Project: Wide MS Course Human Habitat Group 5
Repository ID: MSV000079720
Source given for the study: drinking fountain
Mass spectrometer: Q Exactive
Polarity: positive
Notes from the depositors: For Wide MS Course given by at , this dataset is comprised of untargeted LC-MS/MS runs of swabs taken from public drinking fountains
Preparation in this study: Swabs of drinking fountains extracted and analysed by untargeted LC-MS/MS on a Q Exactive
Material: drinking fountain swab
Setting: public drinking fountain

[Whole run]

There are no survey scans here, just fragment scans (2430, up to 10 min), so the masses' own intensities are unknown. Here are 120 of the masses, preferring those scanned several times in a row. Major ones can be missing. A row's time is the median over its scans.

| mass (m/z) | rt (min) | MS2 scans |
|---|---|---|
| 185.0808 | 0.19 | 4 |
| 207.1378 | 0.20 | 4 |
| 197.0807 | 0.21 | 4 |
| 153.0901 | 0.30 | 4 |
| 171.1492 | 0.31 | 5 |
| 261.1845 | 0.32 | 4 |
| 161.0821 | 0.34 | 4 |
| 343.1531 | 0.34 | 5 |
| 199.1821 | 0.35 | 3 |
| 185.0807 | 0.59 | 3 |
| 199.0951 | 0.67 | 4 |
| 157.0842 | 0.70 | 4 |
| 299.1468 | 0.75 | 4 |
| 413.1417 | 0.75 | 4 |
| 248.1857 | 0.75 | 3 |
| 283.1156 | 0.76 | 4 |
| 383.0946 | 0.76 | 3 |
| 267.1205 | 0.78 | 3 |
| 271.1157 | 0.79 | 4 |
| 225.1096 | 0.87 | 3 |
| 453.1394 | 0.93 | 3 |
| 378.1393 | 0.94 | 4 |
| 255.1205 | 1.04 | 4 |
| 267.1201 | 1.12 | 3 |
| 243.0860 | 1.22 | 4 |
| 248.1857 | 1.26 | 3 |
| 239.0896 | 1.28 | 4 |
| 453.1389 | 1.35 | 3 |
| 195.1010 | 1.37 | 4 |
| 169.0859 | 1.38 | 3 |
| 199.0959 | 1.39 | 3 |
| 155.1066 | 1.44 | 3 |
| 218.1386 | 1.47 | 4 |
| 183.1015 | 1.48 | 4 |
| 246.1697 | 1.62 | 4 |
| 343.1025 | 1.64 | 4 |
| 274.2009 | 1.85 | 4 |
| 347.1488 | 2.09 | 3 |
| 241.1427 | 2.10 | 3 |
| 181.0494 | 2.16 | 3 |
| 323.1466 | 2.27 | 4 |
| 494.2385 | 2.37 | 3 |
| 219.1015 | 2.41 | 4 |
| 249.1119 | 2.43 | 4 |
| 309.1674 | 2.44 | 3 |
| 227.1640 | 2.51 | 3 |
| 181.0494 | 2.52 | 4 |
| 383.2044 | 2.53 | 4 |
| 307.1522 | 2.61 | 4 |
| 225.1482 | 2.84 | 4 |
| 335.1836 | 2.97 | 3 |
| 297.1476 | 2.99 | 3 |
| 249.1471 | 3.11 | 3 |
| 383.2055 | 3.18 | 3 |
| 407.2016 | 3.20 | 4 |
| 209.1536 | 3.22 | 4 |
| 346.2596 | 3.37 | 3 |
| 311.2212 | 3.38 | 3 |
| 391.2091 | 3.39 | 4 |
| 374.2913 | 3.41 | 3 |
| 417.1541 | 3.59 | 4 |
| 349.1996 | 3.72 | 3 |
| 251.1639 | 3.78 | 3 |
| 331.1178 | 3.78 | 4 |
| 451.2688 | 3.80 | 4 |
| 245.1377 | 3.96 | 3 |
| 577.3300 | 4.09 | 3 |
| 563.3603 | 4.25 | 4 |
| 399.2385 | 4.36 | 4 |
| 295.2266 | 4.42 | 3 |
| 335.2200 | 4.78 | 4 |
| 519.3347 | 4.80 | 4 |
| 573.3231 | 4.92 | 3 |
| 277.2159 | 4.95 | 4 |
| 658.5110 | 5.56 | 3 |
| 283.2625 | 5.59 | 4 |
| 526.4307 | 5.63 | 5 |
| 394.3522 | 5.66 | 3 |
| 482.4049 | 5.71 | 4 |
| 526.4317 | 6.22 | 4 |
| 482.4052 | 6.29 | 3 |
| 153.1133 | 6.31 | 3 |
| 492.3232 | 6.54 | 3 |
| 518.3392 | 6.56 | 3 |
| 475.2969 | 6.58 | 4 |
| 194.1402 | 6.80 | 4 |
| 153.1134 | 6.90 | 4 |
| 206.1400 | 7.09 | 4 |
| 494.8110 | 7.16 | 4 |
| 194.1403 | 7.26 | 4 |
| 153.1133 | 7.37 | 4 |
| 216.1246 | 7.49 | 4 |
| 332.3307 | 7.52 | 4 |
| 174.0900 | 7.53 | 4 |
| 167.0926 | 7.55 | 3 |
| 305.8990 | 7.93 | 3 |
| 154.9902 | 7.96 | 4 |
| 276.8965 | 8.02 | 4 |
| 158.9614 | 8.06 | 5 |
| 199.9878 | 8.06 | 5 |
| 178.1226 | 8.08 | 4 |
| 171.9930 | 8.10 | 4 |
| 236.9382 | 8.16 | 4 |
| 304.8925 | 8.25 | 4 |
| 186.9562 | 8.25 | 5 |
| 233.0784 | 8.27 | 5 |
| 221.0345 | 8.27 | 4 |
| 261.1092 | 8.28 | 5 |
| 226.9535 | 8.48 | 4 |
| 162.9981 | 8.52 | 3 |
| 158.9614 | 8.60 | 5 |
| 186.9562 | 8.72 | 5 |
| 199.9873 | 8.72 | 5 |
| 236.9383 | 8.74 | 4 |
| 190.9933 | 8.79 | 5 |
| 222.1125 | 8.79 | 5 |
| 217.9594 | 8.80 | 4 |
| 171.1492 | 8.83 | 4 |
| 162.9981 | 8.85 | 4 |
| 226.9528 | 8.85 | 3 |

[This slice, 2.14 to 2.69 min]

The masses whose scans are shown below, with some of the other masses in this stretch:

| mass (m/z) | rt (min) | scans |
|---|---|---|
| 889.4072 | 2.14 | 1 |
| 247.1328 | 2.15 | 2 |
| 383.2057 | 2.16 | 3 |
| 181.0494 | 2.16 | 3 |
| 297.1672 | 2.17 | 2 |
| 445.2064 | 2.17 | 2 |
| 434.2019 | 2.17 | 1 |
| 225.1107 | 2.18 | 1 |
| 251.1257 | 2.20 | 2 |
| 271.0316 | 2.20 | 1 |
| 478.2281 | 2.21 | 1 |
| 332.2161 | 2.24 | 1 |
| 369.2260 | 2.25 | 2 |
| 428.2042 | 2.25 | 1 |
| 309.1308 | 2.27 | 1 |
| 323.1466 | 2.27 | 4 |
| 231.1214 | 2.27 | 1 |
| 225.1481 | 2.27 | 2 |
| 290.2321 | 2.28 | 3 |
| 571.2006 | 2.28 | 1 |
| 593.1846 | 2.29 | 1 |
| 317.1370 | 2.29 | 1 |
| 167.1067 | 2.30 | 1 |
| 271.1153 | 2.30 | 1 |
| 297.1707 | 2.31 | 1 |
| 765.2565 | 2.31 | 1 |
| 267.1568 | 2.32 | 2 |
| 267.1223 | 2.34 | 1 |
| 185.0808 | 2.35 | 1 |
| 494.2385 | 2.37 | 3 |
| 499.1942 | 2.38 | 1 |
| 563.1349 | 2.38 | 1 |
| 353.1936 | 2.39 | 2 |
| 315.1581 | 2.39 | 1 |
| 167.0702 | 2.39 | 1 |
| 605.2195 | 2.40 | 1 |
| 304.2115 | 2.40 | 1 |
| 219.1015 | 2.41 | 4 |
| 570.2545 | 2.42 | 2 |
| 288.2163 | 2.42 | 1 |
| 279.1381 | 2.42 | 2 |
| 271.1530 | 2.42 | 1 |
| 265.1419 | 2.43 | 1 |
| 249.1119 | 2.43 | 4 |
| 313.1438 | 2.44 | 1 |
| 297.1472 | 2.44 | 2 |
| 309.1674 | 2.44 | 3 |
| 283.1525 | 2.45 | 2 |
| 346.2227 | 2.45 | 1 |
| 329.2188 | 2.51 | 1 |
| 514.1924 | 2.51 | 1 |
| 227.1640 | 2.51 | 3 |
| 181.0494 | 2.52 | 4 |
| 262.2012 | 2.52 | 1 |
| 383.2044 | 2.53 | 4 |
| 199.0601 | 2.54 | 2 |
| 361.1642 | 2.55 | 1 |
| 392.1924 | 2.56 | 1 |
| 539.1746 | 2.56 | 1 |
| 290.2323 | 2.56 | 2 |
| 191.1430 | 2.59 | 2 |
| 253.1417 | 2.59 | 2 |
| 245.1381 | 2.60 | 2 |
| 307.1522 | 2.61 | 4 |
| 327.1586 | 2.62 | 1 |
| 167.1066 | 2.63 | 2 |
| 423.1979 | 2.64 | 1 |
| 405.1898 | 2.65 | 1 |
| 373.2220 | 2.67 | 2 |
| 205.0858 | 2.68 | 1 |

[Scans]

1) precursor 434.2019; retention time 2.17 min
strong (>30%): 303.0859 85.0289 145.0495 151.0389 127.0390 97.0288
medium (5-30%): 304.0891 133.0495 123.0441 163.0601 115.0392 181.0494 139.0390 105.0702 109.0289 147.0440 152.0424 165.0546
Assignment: [M+NH4]+ of C19H28O10; a weak lead is OCC1OC(OC2C(O)COC(OCCc3ccccc3)C2O)C(O)C(O)C1O or something close to it. Estimated probability 0.52. Class: Organooxygen compounds.
Peak assignments:
  303.0859 = C16H15O6+
  181.0494 = C9H9O4+
  165.0546 = C9H9O3+
  163.0601 = C6H11O5+
  151.0389 = C8H7O3+
  147.0440 = C9H7O2+
  145.0495 = C6H9O4+
  139.0390 = C7H7O3+
  133.0495 = C5H9O4+
  127.0390 = C6H7O3+
  123.0441 = C7H7O2+
  115.0392 = C5H7O3+
  109.0289 = C6H5O2+
  105.0702 = C8H9+
  97.0288 = C5H5O2+
  85.0289 = C4H5O2+

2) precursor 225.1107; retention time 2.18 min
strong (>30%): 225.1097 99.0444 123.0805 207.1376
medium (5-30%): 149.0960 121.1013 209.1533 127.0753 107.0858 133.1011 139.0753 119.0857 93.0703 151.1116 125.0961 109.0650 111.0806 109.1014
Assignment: Neutral losses: C2H2O3 to 151.1116. Small ions: 119.0857 C9H11+, 111.0806 C7H11O+, 109.1014 C8H13+, 109.0650 C7H9O+, 107.0858 C8H11+, 99.0444 C5H7O2+, 93.0703 C7H9+. No confident formula. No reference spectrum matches.

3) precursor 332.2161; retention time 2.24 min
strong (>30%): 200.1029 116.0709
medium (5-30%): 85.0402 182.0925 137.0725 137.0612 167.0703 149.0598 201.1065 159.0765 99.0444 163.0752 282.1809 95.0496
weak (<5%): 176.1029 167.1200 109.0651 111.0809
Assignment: Small ions: 159.0765 C6H11N2O3+, 116.0709 C5H10NO2+, 99.0444 C5H7O2+, 95.0496 C6H7O+, 85.0402 C3H5N2O+. No confident formula. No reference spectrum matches.

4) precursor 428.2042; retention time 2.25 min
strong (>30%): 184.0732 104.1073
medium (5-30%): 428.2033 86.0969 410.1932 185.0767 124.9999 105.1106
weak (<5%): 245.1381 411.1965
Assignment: Probably LPC 9:1;O2, C17H34NO9P, as [M+H]+. Estimated probability 0.78.
Peak assignments:
  428.2033 = C17H35NO9P+ (precursor)
  410.1932 = C17H33NO8P+ loss of H2O
  184.0732 = C5H15NO4P+
  124.9999 = C2H6O4P+
  104.1073 = C5H14NO+
  86.0969 = C5H12N+

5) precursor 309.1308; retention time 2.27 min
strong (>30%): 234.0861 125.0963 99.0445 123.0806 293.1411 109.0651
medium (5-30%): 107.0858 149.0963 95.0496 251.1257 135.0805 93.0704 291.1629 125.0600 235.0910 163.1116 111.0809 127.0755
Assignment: Small ions: 127.0755 C7H11O2+, 125.0600 C7H9O2+, 111.0809 C7H11O+, 109.0651 C7H9O+, 107.0858 C8H11+, 99.0445 C5H7O2+, 95.0496 C6H7O+, 93.0704 C7H9+. No confident formula. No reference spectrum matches.

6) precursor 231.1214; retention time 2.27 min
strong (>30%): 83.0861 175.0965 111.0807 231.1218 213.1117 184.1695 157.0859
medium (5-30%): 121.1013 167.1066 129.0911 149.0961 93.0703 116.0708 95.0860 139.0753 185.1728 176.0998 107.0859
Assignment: C11H19O5+; most likely C11H18O5 as [M+H]+. No structure assigned. Estimated probability 0.81.
Peak assignments:
  231.1218 = C11H19O5+ (precursor)
  213.1117 = C11H17O4+ loss of H2O
  175.0965 = C8H15O4+ loss of C3H4O
  167.1066 = C10H15O2+ loss of CH2O2 + H2O
  157.0859 = C8H13O3+ loss of C3H6O2
  139.0753 = C8H11O2+ loss of C3H8O3
  129.0911 = C7H13O2+
  111.0807 = C7H11O+
  107.0859 = C8H11+
  95.0860 = C7H11+
  93.0703 = C7H9+
  83.0861 = C6H11+
Chance of each structure for C11H18O5 [M+H]+:
  8-(oxiran-2-ylmethoxy)-8-oxooctanoic acid, O=C(O)CCCCCCC(=O)OCC1CO1: 23%
  none of these: 77%

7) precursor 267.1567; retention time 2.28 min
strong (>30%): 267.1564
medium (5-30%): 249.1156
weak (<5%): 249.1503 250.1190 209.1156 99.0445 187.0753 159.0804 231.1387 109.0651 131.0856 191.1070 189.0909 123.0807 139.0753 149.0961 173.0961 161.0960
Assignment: Best ion formula, uncertain: C13H24NaO4+. This spectrum alone may not be enough to confirm it.

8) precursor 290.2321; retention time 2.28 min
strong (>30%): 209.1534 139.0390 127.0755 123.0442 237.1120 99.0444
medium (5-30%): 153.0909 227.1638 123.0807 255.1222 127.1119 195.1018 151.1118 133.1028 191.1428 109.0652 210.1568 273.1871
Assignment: Best ion formula, uncertain: C15H32NO4+. A better scan would help confirm this. Estimated probability 0.73.
Peak assignments:
  227.1638 = C13H23O3+
  209.1534 = C13H21O2+
  191.1428 = C13H19O+
  151.1118 = C10H15O+
  127.1119 = C8H15O+
  127.0755 = C7H11O2+
  123.0442 = C7H7O2+
  109.0652 = C7H9O+
  99.0444 = C5H7O2+

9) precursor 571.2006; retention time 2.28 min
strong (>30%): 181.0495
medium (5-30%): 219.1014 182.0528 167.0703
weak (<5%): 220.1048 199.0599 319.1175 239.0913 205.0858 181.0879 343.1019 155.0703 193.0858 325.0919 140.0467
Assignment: C26H35O14+; most likely C26H34O14 as [M+H]+. No structure assigned. Estimated probability 0.88.
Peak assignments:
  219.1014 = C13H15O3+
  181.0495 = C9H9O4+
  167.0703 = C9H11O3+

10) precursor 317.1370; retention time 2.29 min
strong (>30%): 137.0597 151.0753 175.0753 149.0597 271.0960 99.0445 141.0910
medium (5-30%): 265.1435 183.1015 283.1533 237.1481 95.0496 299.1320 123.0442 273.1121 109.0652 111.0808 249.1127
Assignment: C18H21O5+; most likely C18H20O5 as [M+H]+. No structure assigned. Estimated probability 0.82.
Peak assignments:
  273.1121 = C16H17O4+ loss of C2H4O
  271.0960 = C16H15O4+ loss of C2H6O
  249.1127 = C14H17O4+ loss of C4H4O
  183.1015 = C10H15O3+
  175.0753 = C11H11O2+
  151.0753 = C9H11O2+
  149.0597 = C9H9O2+
  141.0910 = C8H13O2+
  137.0597 = C8H9O2+
  123.0442 = C7H7O2+
  111.0808 = C7H11O+
  109.0652 = C7H9O+
  99.0445 = C5H7O2+
  95.0496 = C6H7O+

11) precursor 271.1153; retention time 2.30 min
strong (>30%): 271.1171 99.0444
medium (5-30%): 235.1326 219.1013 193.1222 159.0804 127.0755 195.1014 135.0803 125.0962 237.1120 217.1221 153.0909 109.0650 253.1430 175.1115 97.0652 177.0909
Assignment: Small ions: 127.0755 C7H11O2+, 109.0650 C7H9O+, 99.0444 C5H7O2+, 97.0652 C6H9O+. No confident formula. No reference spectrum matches.

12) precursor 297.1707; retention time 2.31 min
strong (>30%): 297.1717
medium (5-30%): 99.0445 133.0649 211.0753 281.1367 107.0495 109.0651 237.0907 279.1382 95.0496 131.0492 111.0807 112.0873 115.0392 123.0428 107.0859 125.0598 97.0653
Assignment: Best ion formula, uncertain: C16H25O5+. This ion alone may not settle the call. Estimated probability 0.57.
Peak assignments:
  297.1717 = C16H25O5+ (precursor)
  133.0649 = C9H9O+
  131.0492 = C9H7O+
  125.0598 = C7H9O2+
  115.0392 = C5H7O3+
  111.0807 = C7H11O+
  109.0651 = C7H9O+
  107.0859 = C8H11+
  107.0495 = C7H7O+
  99.0445 = C5H7O2+
  97.0653 = C6H9O+
  95.0496 = C6H7O+

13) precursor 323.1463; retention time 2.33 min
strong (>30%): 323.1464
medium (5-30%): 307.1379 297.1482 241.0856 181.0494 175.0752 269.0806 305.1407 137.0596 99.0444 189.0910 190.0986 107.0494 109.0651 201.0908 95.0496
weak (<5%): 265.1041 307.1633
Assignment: C15H24NaO6+; most likely C15H24O6 as [M+Na]+. No structure assigned. A better scan would help confirm this. Estimated probability 0.72.
Peak assignments:
  323.1464 = C15H24NaO6+ (precursor)
  265.1041 = C12H18NaO5+ loss of C3H6O
  201.0908 = C13H13O2+
  190.0986 = C12H14O2+•
  189.0910 = C12H13O2+
  181.0494 = C9H9O4+
  175.0752 = C11H11O2+
  137.0596 = C8H9O2+
  109.0651 = C7H9O+
  107.0494 = C7H7O+
  99.0444 = C5H7O2+
  95.0496 = C6H7O+

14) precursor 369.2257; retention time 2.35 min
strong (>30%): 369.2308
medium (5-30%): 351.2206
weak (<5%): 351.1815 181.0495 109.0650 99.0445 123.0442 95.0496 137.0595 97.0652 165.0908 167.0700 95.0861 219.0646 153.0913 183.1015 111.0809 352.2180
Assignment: Small ions: 123.0442 C7H7O2+, 111.0809 C7H11O+, 109.0650 C7H9O+, 99.0445 C5H7O2+, 97.0652 C6H9O+, 95.0861 C7H11+, 95.0496 C6H7O+. No confident formula. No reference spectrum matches.

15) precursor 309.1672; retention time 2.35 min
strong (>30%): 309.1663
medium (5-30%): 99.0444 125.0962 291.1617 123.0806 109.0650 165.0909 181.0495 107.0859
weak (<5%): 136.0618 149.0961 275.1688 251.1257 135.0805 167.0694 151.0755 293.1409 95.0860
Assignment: Best ion formula, uncertain: C15H26NaO5+. This ion alone may not settle the call. Estimated probability 0.55.
Peak assignments:
  309.1663 = C15H26NaO5+ (precursor)
  251.1257 = C12H20NaO4+ loss of C3H6O
  165.0909 = C10H13O2+
  151.0755 = C9H11O2+
  109.0650 = C7H9O+
  107.0859 = C8H11+
  99.0444 = C5H7O2+
  95.0860 = C7H11+

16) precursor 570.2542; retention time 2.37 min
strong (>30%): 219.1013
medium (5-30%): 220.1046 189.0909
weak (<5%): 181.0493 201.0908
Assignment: [M+NH4]+ of C27H36O12; a weak lead is 5'-Methoxyisolariciresinol 3alpha-O-beta-glucopyranoside, COc1cc2c(cc1O)C(c1cc(OC)c(O)c(OC)c1)C(COC1OC(CO)C(O)C(O)C1O)C(CO)C2 or something close to it. Estimated probability 0.53. Class: Lignan glycosides.
Peak assignments:
  219.1013 = C13H15O3+
  189.0909 = C12H13O2+
  181.0493 = C9H9O4+
Chance of each structure for C27H36O12 [M+NH4]+:
  5'-Methoxyisolariciresinol 3alpha-O-beta-glucopyranoside, COc1cc2c(cc1O)C(c1cc(OC)c(O)c(OC)c1)C(COC1OC(CO)C(O)C(O)C1O)C(CO)C2: 18%
  Lyoniside, COc1cc(C2c3c(cc(OC)c(O)c3OC)CC(CO)C2COC2OCC(O)C(O)C2O)cc(OC)c1O: 13%
  none of these: 69%

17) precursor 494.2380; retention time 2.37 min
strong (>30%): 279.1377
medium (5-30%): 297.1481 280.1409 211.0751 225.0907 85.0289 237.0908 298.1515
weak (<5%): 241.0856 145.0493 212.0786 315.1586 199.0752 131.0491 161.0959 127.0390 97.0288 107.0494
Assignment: C25H36NO9+; most likely C25H32O9 as [M+NH4]+. No structure assigned. Some main peaks are unassigned, so the spectrum may be mixed.

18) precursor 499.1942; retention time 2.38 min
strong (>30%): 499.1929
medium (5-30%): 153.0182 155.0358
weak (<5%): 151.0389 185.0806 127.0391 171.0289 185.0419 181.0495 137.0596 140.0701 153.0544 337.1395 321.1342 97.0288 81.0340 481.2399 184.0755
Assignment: Elutes with scan 17, and together they fit one molecule, C25H32O9, as [M+NH4]+ there and [M+Na]+ here. That would make the ion C25H32NaO9+.
Peak assignments:
  499.1929 = C25H32NaO9+ (precursor)
  321.1342 = C17H21O6+
  185.0806 = C9H13O4+
  185.0419 = C6H10NaO5+
  181.0495 = C9H9O4+
  171.0289 = C7H7O5+
  153.0544 = C8H9O3+
  153.0182 = C7H5O4+
  151.0389 = C8H7O3+
  137.0596 = C8H9O2+
  127.0391 = C6H7O3+
  97.0288 = C5H5O2+
  81.0340 = C5H5O+

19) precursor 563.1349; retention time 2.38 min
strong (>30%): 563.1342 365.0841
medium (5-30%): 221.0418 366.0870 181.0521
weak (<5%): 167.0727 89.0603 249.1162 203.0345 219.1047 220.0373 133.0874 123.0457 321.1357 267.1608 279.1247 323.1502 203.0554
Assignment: [M+Na]+ of C24H28O14; a weak lead is COc1cc(C(=O)OCC2OC(Oc3c(OC)cc(C(=O)O)cc3OC)C(O)C(O)C2O)cc(OC)c1O or something close to it. Estimated probability 0.52.
Peak assignments:
  563.1342 = C24H28NaO14+ (precursor)
  365.0841 = C15H18NaO9+
  323.1502 = C17H23O6+
  221.0418 = C9H10NaO5+
  203.0554 = C8H11O6+
  203.0345 = C11H7O4+
  89.0603 = C4H9O2+
Chance of each structure for C24H28O14 [M+Na]+:
  COc1cc(C(=O)OCC2OC(Oc3c(OC)cc(C(=O)O)cc3OC)C(O)C(O)C2O)cc(OC)c1O: 38%
  COc1cc(C(=O)OCC2OC(OC(=O)c3cc(OC)c(O)c(OC)c3)C(O)C(O)C2O)cc(OC)c1O: 21%
  none of these: 41%

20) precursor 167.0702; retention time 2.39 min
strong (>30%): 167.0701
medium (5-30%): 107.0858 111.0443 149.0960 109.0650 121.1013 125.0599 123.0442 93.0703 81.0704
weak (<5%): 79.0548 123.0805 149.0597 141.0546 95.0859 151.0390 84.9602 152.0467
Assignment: C9H11O3+; most likely C9H10O3 as [M+H]+. No structure assigned. Estimated probability 0.82.
Peak assignments:
  167.0701 = C9H11O3+ (precursor)
  152.0467 = C8H8O3+•
  151.0390 = C8H7O3+ loss of CH4
  149.0597 = C9H9O2+ loss of H2O
  141.0546 = C7H9O3+ loss of C2H2
  125.0599 = C7H9O2+ loss of C2H2O
  123.0442 = C7H7O2+ loss of C2H4O
  111.0443 = C6H7O2+ loss of C3H4O
  109.0650 = C7H9O+ loss of C2H2O2
  95.0859 = C7H11+ loss of C2O3
  93.0703 = C7H9+ loss of C2H2O3
  81.0704 = C6H9+ loss of C3H2O3
  79.0548 = C6H7+ loss of C3H4O3

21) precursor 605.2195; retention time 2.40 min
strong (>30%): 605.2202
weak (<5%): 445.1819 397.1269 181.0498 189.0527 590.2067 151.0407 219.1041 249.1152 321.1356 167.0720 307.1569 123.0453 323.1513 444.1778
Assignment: [M+Na]+ of C28H38O13; probably Lyoniresinol 9'-glucoside, COc1cc(C2c3c(cc(OC)c(O)c3OC)CC(CO)C2COC2OC(CO)C(O)C(O)C2O)cc(OC)c1O or a near isomer. Estimated probability 0.73.
Peak assignments:
  605.2202 = C28H38NaO13+ (precursor)
  445.1819 = C22H30NaO8+
  397.1269 = C20H22NaO7+
  189.0527 = C9H10NaO3+
  181.0498 = C9H9O4+

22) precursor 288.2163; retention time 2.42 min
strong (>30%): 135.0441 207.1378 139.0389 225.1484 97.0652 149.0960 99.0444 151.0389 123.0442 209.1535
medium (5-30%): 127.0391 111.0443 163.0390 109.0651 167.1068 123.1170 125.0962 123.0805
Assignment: C15H30NO4+; most likely C15H26O4 as [M+NH4]+. No structure assigned. Estimated probability 0.80.
Peak assignments:
  225.1484 = C13H21O3+
  209.1535 = C13H21O2+
  207.1378 = C13H19O2+
  139.0389 = C7H7O3+
  135.0441 = C8H7O2+
  127.0391 = C6H7O3+
  123.1170 = C9H15+
  123.0442 = C7H7O2+
  111.0443 = C6H7O2+
  109.0651 = C7H9O+
  99.0444 = C5H7O2+
  97.0652 = C6H9O+

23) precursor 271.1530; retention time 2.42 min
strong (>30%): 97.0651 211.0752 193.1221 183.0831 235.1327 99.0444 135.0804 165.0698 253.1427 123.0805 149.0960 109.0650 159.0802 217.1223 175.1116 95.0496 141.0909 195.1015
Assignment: C14H23O5+; most likely C14H22O5 as [M+H]+. No structure assigned. A better scan would help confirm this. Estimated probability 0.73.
Peak assignments:
  253.1427 = C14H21O4+ loss of H2O
  235.1327 = C14H19O3+ loss of 2 H2O
  217.1223 = C14H17O2+ loss of 3 H2O
  195.1015 = C11H15O3+ loss of C3H8O2
  193.1221 = C12H17O2+ loss of C2H6O3
  175.1116 = C12H15O+
  159.0802 = C11H11O+
  141.0909 = C8H13O2+
  109.0650 = C7H9O+
  99.0444 = C5H7O2+
  97.0651 = C6H9O+
  95.0496 = C6H7O+

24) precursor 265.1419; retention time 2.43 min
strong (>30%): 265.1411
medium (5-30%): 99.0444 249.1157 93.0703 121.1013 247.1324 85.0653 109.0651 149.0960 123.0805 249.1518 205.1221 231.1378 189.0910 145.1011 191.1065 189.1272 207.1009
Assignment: Best ion formula, uncertain: C13H22NaO4+. This ion alone may not settle the call. Estimated probability 0.71.
Peak assignments:
  265.1411 = C13H22NaO4+ (precursor)
  205.1221 = C13H17O2+
  191.1065 = C12H15O2+
  189.1272 = C13H17O+
  145.1011 = C11H13+
  109.0651 = C7H9O+
  99.0444 = C5H7O2+
  93.0703 = C7H9+
  85.0653 = C5H9O+

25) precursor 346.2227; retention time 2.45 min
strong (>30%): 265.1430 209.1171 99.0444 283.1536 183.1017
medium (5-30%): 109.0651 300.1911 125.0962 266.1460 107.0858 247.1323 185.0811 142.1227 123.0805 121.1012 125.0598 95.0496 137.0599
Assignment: Best ion formula, uncertain: C17H32NO6+. This spectrum alone may not be enough to confirm it. Estimated probability 0.70.
Peak assignments:
  283.1536 = C15H23O5+
  265.1430 = C15H21O4+
  247.1323 = C15H19O3+
  185.0811 = C9H13O4+
  183.1017 = C10H15O3+
  137.0599 = C8H9O2+
  125.0598 = C7H9O2+
  109.0651 = C7H9O+
  107.0858 = C8H11+
  99.0444 = C5H7O2+
  95.0496 = C6H7O+

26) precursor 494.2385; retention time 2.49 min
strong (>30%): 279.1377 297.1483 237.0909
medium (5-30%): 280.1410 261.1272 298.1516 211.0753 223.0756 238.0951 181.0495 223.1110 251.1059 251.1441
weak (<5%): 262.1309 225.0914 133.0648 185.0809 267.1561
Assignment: C25H36NO9+; most likely C25H32O9 as [M+NH4]+. No structure assigned. Estimated probability 0.98.
Peak assignments:
  297.1483 = C19H21O3+
  261.1272 = C19H17O+
  251.1441 = C18H19O+
  251.1059 = C17H15O2+
  237.0909 = C16H13O2+
  223.1110 = C16H15O+
  223.0756 = C15H11O2+
  211.0753 = C14H11O2+
  181.0495 = C9H9O4+

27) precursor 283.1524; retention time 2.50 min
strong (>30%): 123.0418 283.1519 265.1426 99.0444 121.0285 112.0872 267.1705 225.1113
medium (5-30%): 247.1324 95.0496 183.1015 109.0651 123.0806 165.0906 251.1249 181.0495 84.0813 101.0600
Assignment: Neutral losses: H2O to 265.1426, 2 H2O to 247.1324. Small ions: 109.0651 C7H9O+, 101.0600 C5H9O2+, 99.0444 C5H7O2+, 84.0813 C5H10N+. Commonly read as 84.0813 (lysine or pipecolate immonium), though other structures fit. No confident formula. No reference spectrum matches.

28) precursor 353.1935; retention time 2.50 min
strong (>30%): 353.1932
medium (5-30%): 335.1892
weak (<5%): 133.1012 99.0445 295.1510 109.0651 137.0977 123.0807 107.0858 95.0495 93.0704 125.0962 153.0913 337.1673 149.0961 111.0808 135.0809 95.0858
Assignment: Best ion formula, uncertain: C17H30NaO6+. This spectrum alone may not be enough to confirm it. Estimated probability 0.61.
Peak assignments:
  353.1932 = C17H30NaO6+ (precursor)
  295.1510 = C14H24NaO5+ loss of C3H6O
  111.0808 = C7H11O+
  109.0651 = C7H9O+
  107.0858 = C8H11+
  99.0445 = C5H7O2+
  95.0858 = C7H11+
  95.0495 = C6H7O+
  93.0704 = C7H9+

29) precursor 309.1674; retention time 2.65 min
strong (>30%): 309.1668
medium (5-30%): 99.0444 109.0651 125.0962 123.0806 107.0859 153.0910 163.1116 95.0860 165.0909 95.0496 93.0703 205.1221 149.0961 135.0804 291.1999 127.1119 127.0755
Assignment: Best ion formula, uncertain: C15H26NaO5+. Estimated probability 0.64.
Peak assignments:
  309.1668 = C15H26NaO5+ (precursor)
  205.1221 = C13H17O2+
  165.0909 = C10H13O2+
  163.1116 = C11H15O+
  127.1119 = C8H15O+
  127.0755 = C7H11O2+
  109.0651 = C7H9O+
  107.0859 = C8H11+
  99.0444 = C5H7O2+
  95.0860 = C7H11+
  95.0496 = C6H7O+
  93.0703 = C7H9+

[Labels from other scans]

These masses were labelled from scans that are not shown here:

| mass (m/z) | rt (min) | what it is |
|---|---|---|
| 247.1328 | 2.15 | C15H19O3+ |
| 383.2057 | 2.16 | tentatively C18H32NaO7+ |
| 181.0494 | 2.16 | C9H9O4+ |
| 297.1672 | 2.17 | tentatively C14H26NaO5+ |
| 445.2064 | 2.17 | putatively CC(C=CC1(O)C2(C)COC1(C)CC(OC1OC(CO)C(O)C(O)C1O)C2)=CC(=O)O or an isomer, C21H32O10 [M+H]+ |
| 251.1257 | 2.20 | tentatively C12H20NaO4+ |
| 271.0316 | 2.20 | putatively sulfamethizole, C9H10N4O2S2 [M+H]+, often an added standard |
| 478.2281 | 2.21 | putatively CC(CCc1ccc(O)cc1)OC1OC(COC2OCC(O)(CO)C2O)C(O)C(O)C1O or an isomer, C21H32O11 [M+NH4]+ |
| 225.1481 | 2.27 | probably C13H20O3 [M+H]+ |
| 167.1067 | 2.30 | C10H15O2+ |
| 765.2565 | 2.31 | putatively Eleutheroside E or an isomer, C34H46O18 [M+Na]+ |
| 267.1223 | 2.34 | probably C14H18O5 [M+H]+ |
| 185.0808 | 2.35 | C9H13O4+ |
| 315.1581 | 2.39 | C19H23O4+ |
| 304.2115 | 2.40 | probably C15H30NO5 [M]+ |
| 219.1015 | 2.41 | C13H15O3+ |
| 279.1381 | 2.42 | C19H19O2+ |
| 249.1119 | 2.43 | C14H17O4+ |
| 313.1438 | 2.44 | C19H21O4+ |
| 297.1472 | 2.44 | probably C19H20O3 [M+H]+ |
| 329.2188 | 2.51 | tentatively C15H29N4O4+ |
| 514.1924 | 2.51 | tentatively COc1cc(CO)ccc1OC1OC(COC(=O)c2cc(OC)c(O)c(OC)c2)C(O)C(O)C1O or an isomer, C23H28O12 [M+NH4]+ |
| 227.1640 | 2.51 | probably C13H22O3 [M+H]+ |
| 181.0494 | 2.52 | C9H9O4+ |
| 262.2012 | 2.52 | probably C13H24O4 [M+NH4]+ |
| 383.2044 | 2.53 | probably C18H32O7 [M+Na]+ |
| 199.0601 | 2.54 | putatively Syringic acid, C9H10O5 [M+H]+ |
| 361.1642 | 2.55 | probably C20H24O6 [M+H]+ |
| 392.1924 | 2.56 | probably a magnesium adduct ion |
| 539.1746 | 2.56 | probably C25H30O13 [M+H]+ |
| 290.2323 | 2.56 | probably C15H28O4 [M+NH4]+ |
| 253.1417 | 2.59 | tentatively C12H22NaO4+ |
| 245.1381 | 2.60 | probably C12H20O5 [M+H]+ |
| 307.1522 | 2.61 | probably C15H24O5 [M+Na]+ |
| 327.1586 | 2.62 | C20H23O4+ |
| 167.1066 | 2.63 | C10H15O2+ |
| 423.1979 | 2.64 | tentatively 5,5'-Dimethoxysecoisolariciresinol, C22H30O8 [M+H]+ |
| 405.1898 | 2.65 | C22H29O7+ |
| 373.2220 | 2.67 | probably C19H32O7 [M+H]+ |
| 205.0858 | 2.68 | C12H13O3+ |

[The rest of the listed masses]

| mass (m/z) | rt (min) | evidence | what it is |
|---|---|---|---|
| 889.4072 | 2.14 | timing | probably [2M+H]+ of the molecule that gives 445.2064 (C21H32O10) |
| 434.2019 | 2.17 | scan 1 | tentatively OCC1OC(OC2C(O)COC(OCCc3ccccc3)C2O)C(O)C(O)C1O or an isomer, C19H28O10 [M+NH4]+ |
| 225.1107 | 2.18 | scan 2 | no label |
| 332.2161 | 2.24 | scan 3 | no label |
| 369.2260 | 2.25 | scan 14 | no label |
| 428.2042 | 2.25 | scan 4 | likely LPC 9:1;O2, C17H34NO9P [M+H]+ |
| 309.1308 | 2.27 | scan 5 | no label |
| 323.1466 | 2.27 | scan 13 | probably C15H24O6 [M+Na]+ |
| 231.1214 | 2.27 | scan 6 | probably C11H18O5 [M+H]+ |
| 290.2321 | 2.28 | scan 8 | tentatively C15H32NO4+ |
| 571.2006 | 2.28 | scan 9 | probably C26H34O14 [M+H]+ |
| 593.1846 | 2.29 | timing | probably [M+Na]+ of the molecule that gives 571.2006 (C26H34O14) |
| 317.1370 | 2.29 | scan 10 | probably C18H20O5 [M+H]+ |
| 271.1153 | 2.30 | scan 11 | no label |
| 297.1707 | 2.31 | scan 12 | tentatively C16H25O5+ |
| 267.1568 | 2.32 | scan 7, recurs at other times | tentatively C13H24NaO4+ (perhaps background, or a peak's tail) |
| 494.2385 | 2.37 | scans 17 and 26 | probably C25H32O9 [M+NH4]+ (the spectrum may be mixed) |
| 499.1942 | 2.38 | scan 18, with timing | probably [M+Na]+ of the molecule that gives 494.2385 (C25H32O9) |
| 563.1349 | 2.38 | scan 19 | tentatively COc1cc(C(=O)OCC2OC(Oc3c(OC)cc(C(=O)O)cc3OC)C(O)C(O)C2O)cc(OC)c1O or an isomer, C24H28O14 [M+Na]+ |
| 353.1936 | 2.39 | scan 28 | tentatively C17H30NaO6+ |
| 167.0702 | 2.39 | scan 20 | probably C9H10O3 [M+H]+ |
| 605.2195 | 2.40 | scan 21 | likely Lyoniresinol 9'-glucoside or an isomer, C28H38O13 [M+Na]+ |
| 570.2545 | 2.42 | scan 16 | tentatively 5'-Methoxyisolariciresinol 3alpha-O-beta-glucopyranoside or an isomer, C27H36O12 [M+NH4]+ |
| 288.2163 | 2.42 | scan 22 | probably C15H26O4 [M+NH4]+ |
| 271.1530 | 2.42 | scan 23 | probably C14H22O5 [M+H]+ |
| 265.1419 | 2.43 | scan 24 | tentatively C13H22NaO4+ |
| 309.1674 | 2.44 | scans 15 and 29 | tentatively C15H26NaO5+ |
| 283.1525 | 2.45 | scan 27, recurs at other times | no label (perhaps background, or a peak's tail) |
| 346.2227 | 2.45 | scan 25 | tentatively C17H32NO6+ |
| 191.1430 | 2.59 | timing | probably [M+H-2H2O]+ of the molecule that gives 227.1640 (C13H22O3) |

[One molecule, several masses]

- At 2.17 min, 2 masses probably come from one molecule, putatively CC(C=CC1(O)C2(C)COC1(C)CC(OC1OC(CO)C(O)C(O)C1O)C2)=CC(=O)O or an isomer (C21H32O10): 445.2064 [M+H]+ and 889.4072 [2M+H]+.
- At 2.28 min, 2 masses probably come from one molecule, C26H34O14: 571.2006 [M+H]+ and 593.1846 [M+Na]+.
- At 2.37 min, 2 masses probably come from one molecule, C25H32O9: 494.2385 [M+NH4]+ and 499.1942 [M+Na]+.
- At 2.51 min, 2 masses probably come from one molecule, C13H22O3: 227.1640 [M+H]+ and 191.1430 [M+H-2H2O]+.